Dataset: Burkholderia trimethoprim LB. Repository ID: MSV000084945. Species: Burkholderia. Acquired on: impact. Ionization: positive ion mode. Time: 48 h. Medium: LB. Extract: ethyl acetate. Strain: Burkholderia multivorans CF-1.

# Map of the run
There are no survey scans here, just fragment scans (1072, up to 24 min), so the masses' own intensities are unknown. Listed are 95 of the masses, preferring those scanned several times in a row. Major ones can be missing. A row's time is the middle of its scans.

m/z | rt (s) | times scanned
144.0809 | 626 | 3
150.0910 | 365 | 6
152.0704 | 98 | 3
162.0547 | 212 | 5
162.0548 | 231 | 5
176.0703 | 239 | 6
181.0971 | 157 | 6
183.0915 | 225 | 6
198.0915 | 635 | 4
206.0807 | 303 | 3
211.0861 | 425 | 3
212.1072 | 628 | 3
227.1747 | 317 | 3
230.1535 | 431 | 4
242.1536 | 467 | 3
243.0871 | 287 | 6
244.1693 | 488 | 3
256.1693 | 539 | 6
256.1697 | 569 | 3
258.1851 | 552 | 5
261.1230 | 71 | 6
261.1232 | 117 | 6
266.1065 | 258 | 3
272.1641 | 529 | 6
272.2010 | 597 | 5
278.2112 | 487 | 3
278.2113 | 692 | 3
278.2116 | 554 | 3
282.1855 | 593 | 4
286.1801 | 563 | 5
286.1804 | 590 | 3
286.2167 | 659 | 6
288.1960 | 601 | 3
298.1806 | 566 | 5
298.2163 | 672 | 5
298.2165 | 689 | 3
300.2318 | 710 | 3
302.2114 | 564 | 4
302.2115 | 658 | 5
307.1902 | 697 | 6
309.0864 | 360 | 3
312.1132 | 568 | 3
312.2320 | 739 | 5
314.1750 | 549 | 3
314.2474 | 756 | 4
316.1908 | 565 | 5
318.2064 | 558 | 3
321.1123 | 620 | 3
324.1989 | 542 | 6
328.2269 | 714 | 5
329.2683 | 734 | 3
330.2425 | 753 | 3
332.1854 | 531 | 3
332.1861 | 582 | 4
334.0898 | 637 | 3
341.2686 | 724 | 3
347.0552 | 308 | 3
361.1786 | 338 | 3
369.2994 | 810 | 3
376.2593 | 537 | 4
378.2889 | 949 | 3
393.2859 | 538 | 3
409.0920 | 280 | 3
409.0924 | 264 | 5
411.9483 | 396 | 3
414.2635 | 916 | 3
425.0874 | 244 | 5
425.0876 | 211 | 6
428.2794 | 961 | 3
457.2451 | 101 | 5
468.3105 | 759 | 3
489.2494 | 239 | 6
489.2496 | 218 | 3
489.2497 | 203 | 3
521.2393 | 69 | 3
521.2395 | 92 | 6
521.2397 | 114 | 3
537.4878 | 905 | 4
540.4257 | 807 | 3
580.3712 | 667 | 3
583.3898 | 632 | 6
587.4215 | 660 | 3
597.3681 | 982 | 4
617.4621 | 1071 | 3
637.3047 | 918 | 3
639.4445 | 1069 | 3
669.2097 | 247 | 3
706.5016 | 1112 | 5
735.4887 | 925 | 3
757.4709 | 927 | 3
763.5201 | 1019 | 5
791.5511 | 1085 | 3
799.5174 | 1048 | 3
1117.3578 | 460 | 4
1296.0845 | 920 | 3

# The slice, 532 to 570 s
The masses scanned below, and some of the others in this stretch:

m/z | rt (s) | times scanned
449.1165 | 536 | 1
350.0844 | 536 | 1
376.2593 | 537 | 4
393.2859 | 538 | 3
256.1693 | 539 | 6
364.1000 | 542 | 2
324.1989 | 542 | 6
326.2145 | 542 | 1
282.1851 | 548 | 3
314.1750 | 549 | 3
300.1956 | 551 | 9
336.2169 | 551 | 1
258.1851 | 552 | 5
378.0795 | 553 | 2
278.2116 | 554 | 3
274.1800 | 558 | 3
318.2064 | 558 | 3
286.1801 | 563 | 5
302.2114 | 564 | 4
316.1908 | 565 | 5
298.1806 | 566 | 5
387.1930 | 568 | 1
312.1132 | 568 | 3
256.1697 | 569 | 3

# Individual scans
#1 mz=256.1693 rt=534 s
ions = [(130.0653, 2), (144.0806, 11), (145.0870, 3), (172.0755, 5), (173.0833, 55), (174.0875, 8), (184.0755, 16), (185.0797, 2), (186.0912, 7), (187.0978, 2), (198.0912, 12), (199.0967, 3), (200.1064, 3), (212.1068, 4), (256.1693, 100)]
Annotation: Composition C17H22NO+; not identified further. (p = 1.00). Class: Quinolines and derivatives.
Peak formulas, by exact mass: 256.1693 C17H22NO+ (precursor); 212.1068 C14H14NO+ loss of C3H8; 200.1064 C13H14NO+ loss of C4H8; 198.0912 C13H12NO+ loss of C4H10; 186.0912 C12H12NO+ loss of C5H10; 184.0755 C12H10NO+ loss of C5H12; 173.0833 C11H11NO+•; 172.0755 C11H10NO+ loss of C6H12; 144.0806 C10H10N+ loss of C7H12O; 130.0653 C9H8N+ loss of C8H14O

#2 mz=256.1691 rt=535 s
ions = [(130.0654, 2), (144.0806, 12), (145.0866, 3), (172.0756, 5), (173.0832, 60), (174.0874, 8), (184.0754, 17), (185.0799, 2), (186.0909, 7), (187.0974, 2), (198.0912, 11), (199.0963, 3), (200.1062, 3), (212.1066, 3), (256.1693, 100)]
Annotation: Composition C17H22NO+; not identified further. (p = 1.00). Class: Quinolines and derivatives.
Peak formulas, by exact mass: 256.1693 C17H22NO+ (precursor); 212.1066 C14H14NO+ loss of C3H8; 200.1062 C13H14NO+ loss of C4H8; 198.0912 C13H12NO+ loss of C4H10; 186.0909 C12H12NO+ loss of C5H10; 184.0754 C12H10NO+ loss of C5H12; 173.0832 C11H11NO+•; 172.0756 C11H10NO+ loss of C6H12; 144.0806 C10H10N+ loss of C7H12O

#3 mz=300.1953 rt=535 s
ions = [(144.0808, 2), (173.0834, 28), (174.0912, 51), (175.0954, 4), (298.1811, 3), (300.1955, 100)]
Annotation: Likely formula C19H25NO2 ([M+H]+, ion C19H26NO2+). (p = 0.97). Class: Quinolines and derivatives.
Peak formulas, by exact mass: 300.1955 C19H26NO2+ (precursor); 174.0912 C11H12NO+ loss of C8H14O; 173.0834 C11H11NO+•; 144.0808 C10H10N+ loss of C9H16O2
Candidates for C19H25NO2 [M+H]+, with the chance of each: 1-methyl-2-(2-oxononyl)quinolin-4-one, CCCCCCCC(=O)Cc1cc(=O)c2ccccc2n1C: 0.11; 1-methyl-2-(8-oxononyl)quinolin-4-one, CC(=O)CCCCCCCc1cc(=O)c2ccccc2n1C: 0.11; 1-hydroxy-3-methyl-2-[(E)-non-2-enyl]quinolin-4-one, CCCCCCC=CCc1c(C)c(=O)c2ccccc2n1O: 0.10; CCCCCCC1OC1Cc1[nH]c2ccccc2c(=O)c1C (in silico): 0.03; none of these: 0.65

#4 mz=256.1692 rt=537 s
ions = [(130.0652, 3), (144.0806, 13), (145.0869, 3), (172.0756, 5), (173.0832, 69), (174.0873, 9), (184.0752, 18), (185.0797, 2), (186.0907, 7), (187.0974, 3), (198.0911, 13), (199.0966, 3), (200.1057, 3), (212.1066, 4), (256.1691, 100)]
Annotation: Composition C17H22NO+; not identified further. (p = 1.00). Class: Quinolines and derivatives.
Peak formulas, by exact mass: 256.1691 C17H22NO+ (precursor); 212.1066 C14H14NO+ loss of C3H8; 198.0911 C13H12NO+ loss of C4H10; 186.0907 C12H12NO+ loss of C5H10; 184.0752 C12H10NO+ loss of C5H12; 173.0832 C11H11NO+•; 172.0756 C11H10NO+ loss of C6H12; 144.0806 C10H10N+ loss of C7H12O; 130.0652 C9H8N+ loss of C8H14O

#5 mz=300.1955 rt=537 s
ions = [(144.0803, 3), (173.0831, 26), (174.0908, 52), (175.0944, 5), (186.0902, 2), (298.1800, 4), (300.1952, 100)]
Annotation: Likely formula C19H25NO2 ([M+H]+, ion C19H26NO2+). (p = 0.97). Class: Quinolines and derivatives.
Peak formulas, by exact mass: 300.1952 C19H26NO2+ (precursor); 174.0908 C11H12NO+ loss of C8H14O; 173.0831 C11H11NO+•; 144.0803 C10H10N+ loss of C9H16O2
Candidates for C19H25NO2 [M+H]+, with the chance of each: 1-methyl-2-(2-oxononyl)quinolin-4-one, CCCCCCCC(=O)Cc1cc(=O)c2ccccc2n1C: 0.11; 1-methyl-2-(8-oxononyl)quinolin-4-one, CC(=O)CCCCCCCc1cc(=O)c2ccccc2n1C: 0.11; 1-hydroxy-3-methyl-2-[(E)-non-2-enyl]quinolin-4-one, CCCCCCC=CCc1c(C)c(=O)c2ccccc2n1O: 0.10; CCCCCCC1OC1Cc1[nH]c2ccccc2c(=O)c1C (in silico): 0.03; none of these: 0.65

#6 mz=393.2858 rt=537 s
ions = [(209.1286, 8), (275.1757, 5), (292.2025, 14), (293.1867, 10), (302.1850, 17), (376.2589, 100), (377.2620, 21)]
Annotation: Likely formula C21H33N3O3 ([M+NH4]+, ion C21H37N4O3+). (p = 0.90). Class: Benzene and substituted derivatives.
Peak formulas, by exact mass: 376.2589 C21H34N3O3+ loss of NH3; 293.1867 C16H25N2O3+ loss of C5H12N2; 292.2025 C16H26N3O2+ loss of C5H11NO; 275.1757 C16H23N2O2+ loss of C5H14N2O; 209.1286 C11H17N2O2+ loss of C10H20N2O
Candidates for C21H33N3O3 [M+NH4]+, with the chance of each: CC(C)(C)C(=O)Nc1cc(NC(=O)C(C)(C)C)cc(NC(=O)C(C)(C)C)c1: 0.52; N-[3,5-bis(2-methylbutanoylamino)phenyl]-2-methylbutanamide, CCC(C)C(=O)Nc1cc(NC(=O)C(C)CC)cc(NC(=O)C(C)CC)c1: 0.05; none of these: 0.43

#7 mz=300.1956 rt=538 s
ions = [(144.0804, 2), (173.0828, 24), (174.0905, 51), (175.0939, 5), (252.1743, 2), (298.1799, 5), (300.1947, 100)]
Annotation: Likely formula C19H25NO2 ([M+H]+, ion C19H26NO2+). (p = 0.97). Class: Quinolines and derivatives.
Peak formulas, by exact mass: 300.1947 C19H26NO2+ (precursor); 174.0905 C11H12NO+ loss of C8H14O; 173.0828 C11H11NO+•
Candidates for C19H25NO2 [M+H]+, with the chance of each: CCCCCCC=CCc1c(C)c(O)c2ccccc2[n+]1[O-]: 0.15; 2-[(E)-1-hydroxynon-2-enyl]-3-methyl-1H-quinolin-4-one, CCCCCCC=CC(O)c1[nH]c2ccccc2c(=O)c1C: 0.06; CCCCCCC1OC1Cc1[nH]c2ccccc2c(=O)c1C (in silico): 0.03; CCCCCCCC(=O)Cc1[nH]c2ccccc2c(=O)c1C (in silico): 0.03; none of these: 0.73

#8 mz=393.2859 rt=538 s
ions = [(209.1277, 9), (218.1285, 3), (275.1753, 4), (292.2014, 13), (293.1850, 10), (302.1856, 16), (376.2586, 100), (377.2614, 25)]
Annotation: Likely formula C21H33N3O3 ([M+NH4]+, ion C21H37N4O3+). (p = 0.90). Class: Benzene and substituted derivatives.
Peak formulas, by exact mass: 376.2586 C21H34N3O3+ loss of NH3; 293.1850 C16H25N2O3+ loss of C5H12N2; 292.2014 C16H26N3O2+ loss of C5H11NO; 209.1277 C11H17N2O2+ loss of C10H20N2O
Candidates for C21H33N3O3 [M+NH4]+, with the chance of each: CC(C)(C)C(=O)Nc1cc(NC(=O)C(C)(C)C)cc(NC(=O)C(C)(C)C)c1: 0.52; N-[3,5-bis(2-methylbutanoylamino)phenyl]-2-methylbutanamide, CCC(C)C(=O)Nc1cc(NC(=O)C(C)CC)cc(NC(=O)C(C)CC)c1: 0.05; none of these: 0.43

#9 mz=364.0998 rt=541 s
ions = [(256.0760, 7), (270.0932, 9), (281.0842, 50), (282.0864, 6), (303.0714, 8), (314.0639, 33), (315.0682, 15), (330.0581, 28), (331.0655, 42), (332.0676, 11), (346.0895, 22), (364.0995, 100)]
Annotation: Likely formula C21H17NO3S ([M+H]+, ion C21H18NO3S+). (p = 0.78).
Peak formulas, by exact mass: 364.0995 C21H18NO3S+ (precursor); 346.0895 C21H16NO2S+ loss of H2O; 331.0655 C20H13NO2S+•; 330.0581 C20H12NO2S+; 314.0639 C20H12NOS+; 303.0714 C19H13NOS+•; 281.0842 C20H11NO+•; 256.0760 C18H10NO+ loss of C3H8O2S

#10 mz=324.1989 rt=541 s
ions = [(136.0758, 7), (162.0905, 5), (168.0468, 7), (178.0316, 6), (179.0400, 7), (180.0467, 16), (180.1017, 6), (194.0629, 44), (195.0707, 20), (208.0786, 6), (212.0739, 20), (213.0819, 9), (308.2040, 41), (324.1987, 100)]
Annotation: Best ion formula, uncertain: C18H30NO2S+. (p = 0.55).
Peak formulas, by exact mass: 324.1987 C18H30NO2S+ (precursor); 213.0819 C10H15NO2S+•; 212.0739 C10H14NO2S+ loss of C8H16; 208.0786 C11H14NOS+ loss of C7H16O; 195.0707 C10H13NOS+•; 194.0629 C10H12NOS+ loss of C8H18O; 180.1017 C10H14NO2+ loss of C8H16S; 180.0467 C9H10NOS+ loss of C9H20O; 179.0400 C9H9NOS+•; 178.0316 C9H8NOS+; 168.0468 C8H10NOS+ loss of C10H20O; 162.0905 C10H12NO+ loss of C8H18OS; 136.0758 C8H10NO+ loss of C10H20OS

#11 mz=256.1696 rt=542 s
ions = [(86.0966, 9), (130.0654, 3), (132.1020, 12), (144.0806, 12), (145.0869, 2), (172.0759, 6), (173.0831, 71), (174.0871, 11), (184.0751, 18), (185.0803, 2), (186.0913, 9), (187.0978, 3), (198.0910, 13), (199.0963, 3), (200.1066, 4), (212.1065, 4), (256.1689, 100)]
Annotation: Composition C17H22NO+; not identified further. (p = 1.00). Class: Quinolines and derivatives.
Peak formulas, by exact mass: 256.1689 C17H22NO+ (precursor); 212.1065 C14H14NO+ loss of C3H8; 200.1066 C13H14NO+ loss of C4H8; 198.0910 C13H12NO+ loss of C4H10; 186.0913 C12H12NO+ loss of C5H10; 184.0751 C12H10NO+ loss of C5H12; 173.0831 C11H11NO+•; 172.0759 C11H10NO+ loss of C6H12; 144.0806 C10H10N+ loss of C7H12O; 130.0654 C9H8N+ loss of C8H14O; 86.0966 C5H12N+ loss of C12H10O

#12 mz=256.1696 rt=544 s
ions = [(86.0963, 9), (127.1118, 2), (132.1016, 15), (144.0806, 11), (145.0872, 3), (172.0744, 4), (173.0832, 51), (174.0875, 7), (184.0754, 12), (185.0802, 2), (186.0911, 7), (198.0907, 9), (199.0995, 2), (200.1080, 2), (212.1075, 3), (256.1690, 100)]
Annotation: Composition C17H22NO+; not identified further. (p = 1.00). Class: Quinolines and derivatives.
Peak formulas, by exact mass: 256.1690 C17H22NO+ (precursor); 212.1075 C14H14NO+ loss of C3H8; 198.0907 C13H12NO+ loss of C4H10; 186.0911 C12H12NO+ loss of C5H10; 184.0754 C12H10NO+ loss of C5H12; 173.0832 C11H11NO+•; 144.0806 C10H10N+ loss of C7H12O; 127.1118 C8H15O+ loss of C9H7N; 86.0963 C5H12N+ loss of C12H10O

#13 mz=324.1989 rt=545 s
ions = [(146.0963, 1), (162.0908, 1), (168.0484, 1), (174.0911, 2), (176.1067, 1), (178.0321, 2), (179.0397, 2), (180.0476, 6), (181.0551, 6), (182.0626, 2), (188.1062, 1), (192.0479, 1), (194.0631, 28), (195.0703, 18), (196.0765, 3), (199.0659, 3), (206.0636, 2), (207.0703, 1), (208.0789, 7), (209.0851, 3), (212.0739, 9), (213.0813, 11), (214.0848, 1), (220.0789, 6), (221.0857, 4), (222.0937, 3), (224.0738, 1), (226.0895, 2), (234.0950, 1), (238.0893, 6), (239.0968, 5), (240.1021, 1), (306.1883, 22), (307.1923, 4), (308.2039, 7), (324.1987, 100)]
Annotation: Best ion formula, uncertain: C18H30NO2S+. (p = 0.72).
Peak formulas, by exact mass: 324.1987 C18H30NO2S+ (precursor); 306.1883 C18H28NOS+ loss of H2O; 239.0968 C12H17NO2S+•; 238.0893 C12H16NO2S+ loss of C6H14; 226.0895 C11H16NO2S+ loss of C7H14; 224.0738 C11H14NO2S+ loss of C7H16; 222.0937 C12H16NOS+ loss of C6H14O; 221.0857 C12H15NOS+•; 213.0813 C10H15NO2S+•; 212.0739 C10H14NO2S+ loss of C8H16; 208.0789 C11H14NOS+ loss of C7H16O; 199.0659 C9H13NO2S+•; 195.0703 C10H13NOS+•; 194.0631 C10H12NOS+ loss of C8H18O; 188.1062 C12H14NO+; 182.0626 C9H12NOS+ loss of C9H18O; 181.0551 C9H11NOS+•; 180.0476 C9H10NOS+ loss of C9H20O; 178.0321 C9H8NOS+; 174.0911 C11H12NO+; 168.0484 C8H10NOS+ loss of C10H20O; 162.0908 C10H12NO+ loss of C8H18OS; 146.0963 C10H12N+ loss of C8H18O2S

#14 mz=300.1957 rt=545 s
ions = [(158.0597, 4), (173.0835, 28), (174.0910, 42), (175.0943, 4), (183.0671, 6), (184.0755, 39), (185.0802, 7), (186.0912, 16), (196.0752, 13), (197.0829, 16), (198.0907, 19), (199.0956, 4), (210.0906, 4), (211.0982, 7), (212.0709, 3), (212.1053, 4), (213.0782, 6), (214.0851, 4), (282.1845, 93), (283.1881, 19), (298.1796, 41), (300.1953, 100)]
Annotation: Ion C19H26NO2+; neutral C19H25NO2, RDBE 8; structure open.
Peak formulas, by exact mass: 300.1953 C19H26NO2+ (precursor); 282.1845 C19H24NO+ loss of H2O; 198.0907 C13H12NO+ loss of C6H14O; 197.0829 C13H11NO+•; 186.0912 C12H12NO+ loss of C7H14O; 184.0755 C12H10NO+ loss of C7H16O; 174.0910 C11H12NO+ loss of C8H14O; 173.0835 C11H11NO+•; 158.0597 C10H8NO+ loss of C9H18O

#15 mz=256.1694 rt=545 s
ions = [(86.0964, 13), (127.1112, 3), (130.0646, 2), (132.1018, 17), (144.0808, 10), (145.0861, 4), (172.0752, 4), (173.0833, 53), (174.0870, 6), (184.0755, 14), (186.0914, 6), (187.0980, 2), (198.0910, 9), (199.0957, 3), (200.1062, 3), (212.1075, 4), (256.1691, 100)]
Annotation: Composition C17H22NO+; not identified further. (p = 1.00). Class: Quinolines and derivatives.
Peak formulas, by exact mass: 256.1691 C17H22NO+ (precursor); 212.1075 C14H14NO+ loss of C3H8; 200.1062 C13H14NO+ loss of C4H8; 198.0910 C13H12NO+ loss of C4H10; 186.0914 C12H12NO+ loss of C5H10; 184.0755 C12H10NO+ loss of C5H12; 173.0833 C11H11NO+•; 172.0752 C11H10NO+ loss of C6H12; 144.0808 C10H10N+ loss of C7H12O; 130.0646 C9H8N+ loss of C8H14O; 127.1112 C8H15O+ loss of C9H7N; 86.0964 C5H12N+ loss of C12H10O

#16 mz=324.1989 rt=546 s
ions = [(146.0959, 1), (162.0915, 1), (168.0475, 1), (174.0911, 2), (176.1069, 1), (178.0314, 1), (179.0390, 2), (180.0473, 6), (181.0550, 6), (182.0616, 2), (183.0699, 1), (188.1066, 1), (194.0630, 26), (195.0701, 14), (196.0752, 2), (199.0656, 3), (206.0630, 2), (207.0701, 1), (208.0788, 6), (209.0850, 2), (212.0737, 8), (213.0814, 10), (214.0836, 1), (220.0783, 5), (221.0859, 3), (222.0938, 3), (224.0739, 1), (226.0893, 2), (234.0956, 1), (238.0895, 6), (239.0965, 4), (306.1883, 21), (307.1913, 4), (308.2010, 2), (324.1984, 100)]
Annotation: Best ion formula, uncertain: C18H30NO2S+. (p = 0.72).
Peak formulas, by exact mass: 324.1984 C18H30NO2S+ (precursor); 306.1883 C18H28NOS+ loss of H2O; 239.0965 C12H17NO2S+•; 238.0895 C12H16NO2S+ loss of C6H14; 226.0893 C11H16NO2S+ loss of C7H14; 224.0739 C11H14NO2S+ loss of C7H16; 222.0938 C12H16NOS+ loss of C6H14O; 221.0859 C12H15NOS+•; 213.0814 C10H15NO2S+•; 212.0737 C10H14NO2S+ loss of C8H16; 208.0788 C11H14NOS+ loss of C7H16O; 199.0656 C9H13NO2S+•; 195.0701 C10H13NOS+•; 194.0630 C10H12NOS+ loss of C8H18O; 188.1066 C12H14NO+; 181.0550 C9H11NOS+•; 180.0473 C9H10NOS+ loss of C9H20O; 178.0314 C9H8NOS+; 176.1069 C11H14NO+ loss of C7H16OS; 174.0911 C11H12NO+; 146.0959 C10H12N+ loss of C8H18O2S

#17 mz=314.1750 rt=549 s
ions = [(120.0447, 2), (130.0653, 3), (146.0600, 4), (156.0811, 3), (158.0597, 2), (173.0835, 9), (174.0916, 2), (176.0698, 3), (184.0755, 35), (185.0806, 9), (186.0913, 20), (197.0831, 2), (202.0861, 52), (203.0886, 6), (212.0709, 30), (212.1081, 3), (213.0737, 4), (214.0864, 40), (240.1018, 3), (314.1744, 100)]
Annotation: The ion is best explained as C19H24NO3+.
Peak formulas, by exact mass: 314.1744 C19H24NO3+ (precursor); 240.1018 C15H14NO2+ loss of C4H10O; 214.0864 C13H12NO2+ loss of C6H12O; 212.0709 C13H10NO2+ loss of C6H14O; 202.0861 C12H12NO2+ loss of C7H12O; 186.0913 C12H12NO+ loss of C7H12O2; 184.0755 C12H10NO+ loss of C7H14O2; 176.0698 C10H10NO2+ loss of C9H14O; 174.0916 C11H12NO+ loss of C8H12O2; 173.0835 C11H11NO+•; 158.0597 C10H8NO+ loss of C9H16O2; 156.0811 C11H10N+ loss of C8H14O3; 146.0600 C9H8NO+ loss of C10H16O2; 130.0653 C9H8N+ loss of C10H16O3; 120.0447 C7H6NO+ loss of C12H18O2

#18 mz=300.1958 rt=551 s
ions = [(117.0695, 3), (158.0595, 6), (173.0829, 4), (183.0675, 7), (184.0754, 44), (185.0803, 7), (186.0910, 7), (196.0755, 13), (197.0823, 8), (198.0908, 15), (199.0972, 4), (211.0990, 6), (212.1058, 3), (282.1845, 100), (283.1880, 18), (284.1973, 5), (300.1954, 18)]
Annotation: C19H26NO2+ fits the precursor's mass; [M+H]+ of C19H25NO2. Structure not assigned.
Peak formulas, by exact mass: 300.1954 C19H26NO2+ (precursor); 282.1845 C19H24NO+ loss of H2O; 198.0908 C13H12NO+ loss of C6H14O; 186.0910 C12H12NO+ loss of C7H14O; 184.0754 C12H10NO+ loss of C7H16O; 158.0595 C10H8NO+ loss of C9H18O

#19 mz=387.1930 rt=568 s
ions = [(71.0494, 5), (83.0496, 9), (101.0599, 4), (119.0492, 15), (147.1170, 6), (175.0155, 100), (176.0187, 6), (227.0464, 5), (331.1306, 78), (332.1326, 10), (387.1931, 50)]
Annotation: Best ion formula, uncertain: C19H32O6P+. (p = 0.66).
Peak formulas, by exact mass: 387.1931 C19H32O6P+ (precursor); 331.1306 C15H24O6P+ loss of C4H8; 227.0464 C10H12O4P+ loss of C9H20O2; 175.0155 C6H8O4P+; 147.1170 C11H15+; 119.0492 C8H7O+; 101.0599 C5H9O2+; 83.0496 C5H7O+; 71.0494 C4H7O+
Candidates for C19H31O6P [M+H]+, with the chance of each: CC(C)(C)c1ccc(OP2(=O)OCC(CO)(CO)CO2)c(C(C)(C)C)c1 (in silico): 0.18; none of these: 0.82

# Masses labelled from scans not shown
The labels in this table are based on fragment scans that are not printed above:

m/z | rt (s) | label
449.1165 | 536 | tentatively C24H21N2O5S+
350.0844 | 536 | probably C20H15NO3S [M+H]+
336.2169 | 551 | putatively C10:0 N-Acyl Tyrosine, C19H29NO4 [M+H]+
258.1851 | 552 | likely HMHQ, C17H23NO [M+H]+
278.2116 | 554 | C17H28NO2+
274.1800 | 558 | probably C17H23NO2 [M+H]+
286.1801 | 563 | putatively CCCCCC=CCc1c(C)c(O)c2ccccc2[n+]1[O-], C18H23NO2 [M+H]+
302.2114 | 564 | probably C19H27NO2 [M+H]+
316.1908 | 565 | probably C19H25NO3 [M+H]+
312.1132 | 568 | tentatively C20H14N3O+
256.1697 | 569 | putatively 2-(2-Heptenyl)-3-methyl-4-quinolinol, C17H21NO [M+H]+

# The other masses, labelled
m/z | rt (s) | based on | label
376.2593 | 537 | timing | probably [M+H]+ of the molecule that gives 393.2859 (C21H33N3O3)
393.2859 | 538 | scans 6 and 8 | probably C21H33N3O3 [M+NH4]+
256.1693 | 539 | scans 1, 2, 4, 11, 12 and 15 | C17H22NO+
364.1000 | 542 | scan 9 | probably C21H17NO3S [M+H]+
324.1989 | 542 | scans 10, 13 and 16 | tentatively C18H30NO2S+
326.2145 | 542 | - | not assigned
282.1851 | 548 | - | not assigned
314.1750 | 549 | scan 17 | C19H24NO3+
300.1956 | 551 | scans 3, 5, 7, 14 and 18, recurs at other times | probably C19H25NO2 [M+H]+ (perhaps background, or a peak's tail)
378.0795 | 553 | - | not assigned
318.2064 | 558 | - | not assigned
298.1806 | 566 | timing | probably [M+H-H2O]+ of the molecule that gives 316.1908 (C19H25NO3)
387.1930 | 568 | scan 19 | tentatively C19H32O6P+

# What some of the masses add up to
- At 538 s, 2 masses probably come from one molecule, C21H33N3O3: 393.2859 [M+NH4]+ and 376.2593 [M+H]+.
- At 565 s, 2 masses probably come from one molecule, C19H25NO3: 316.1908 [M+H]+ and 298.1806 [M+H-H2O]+.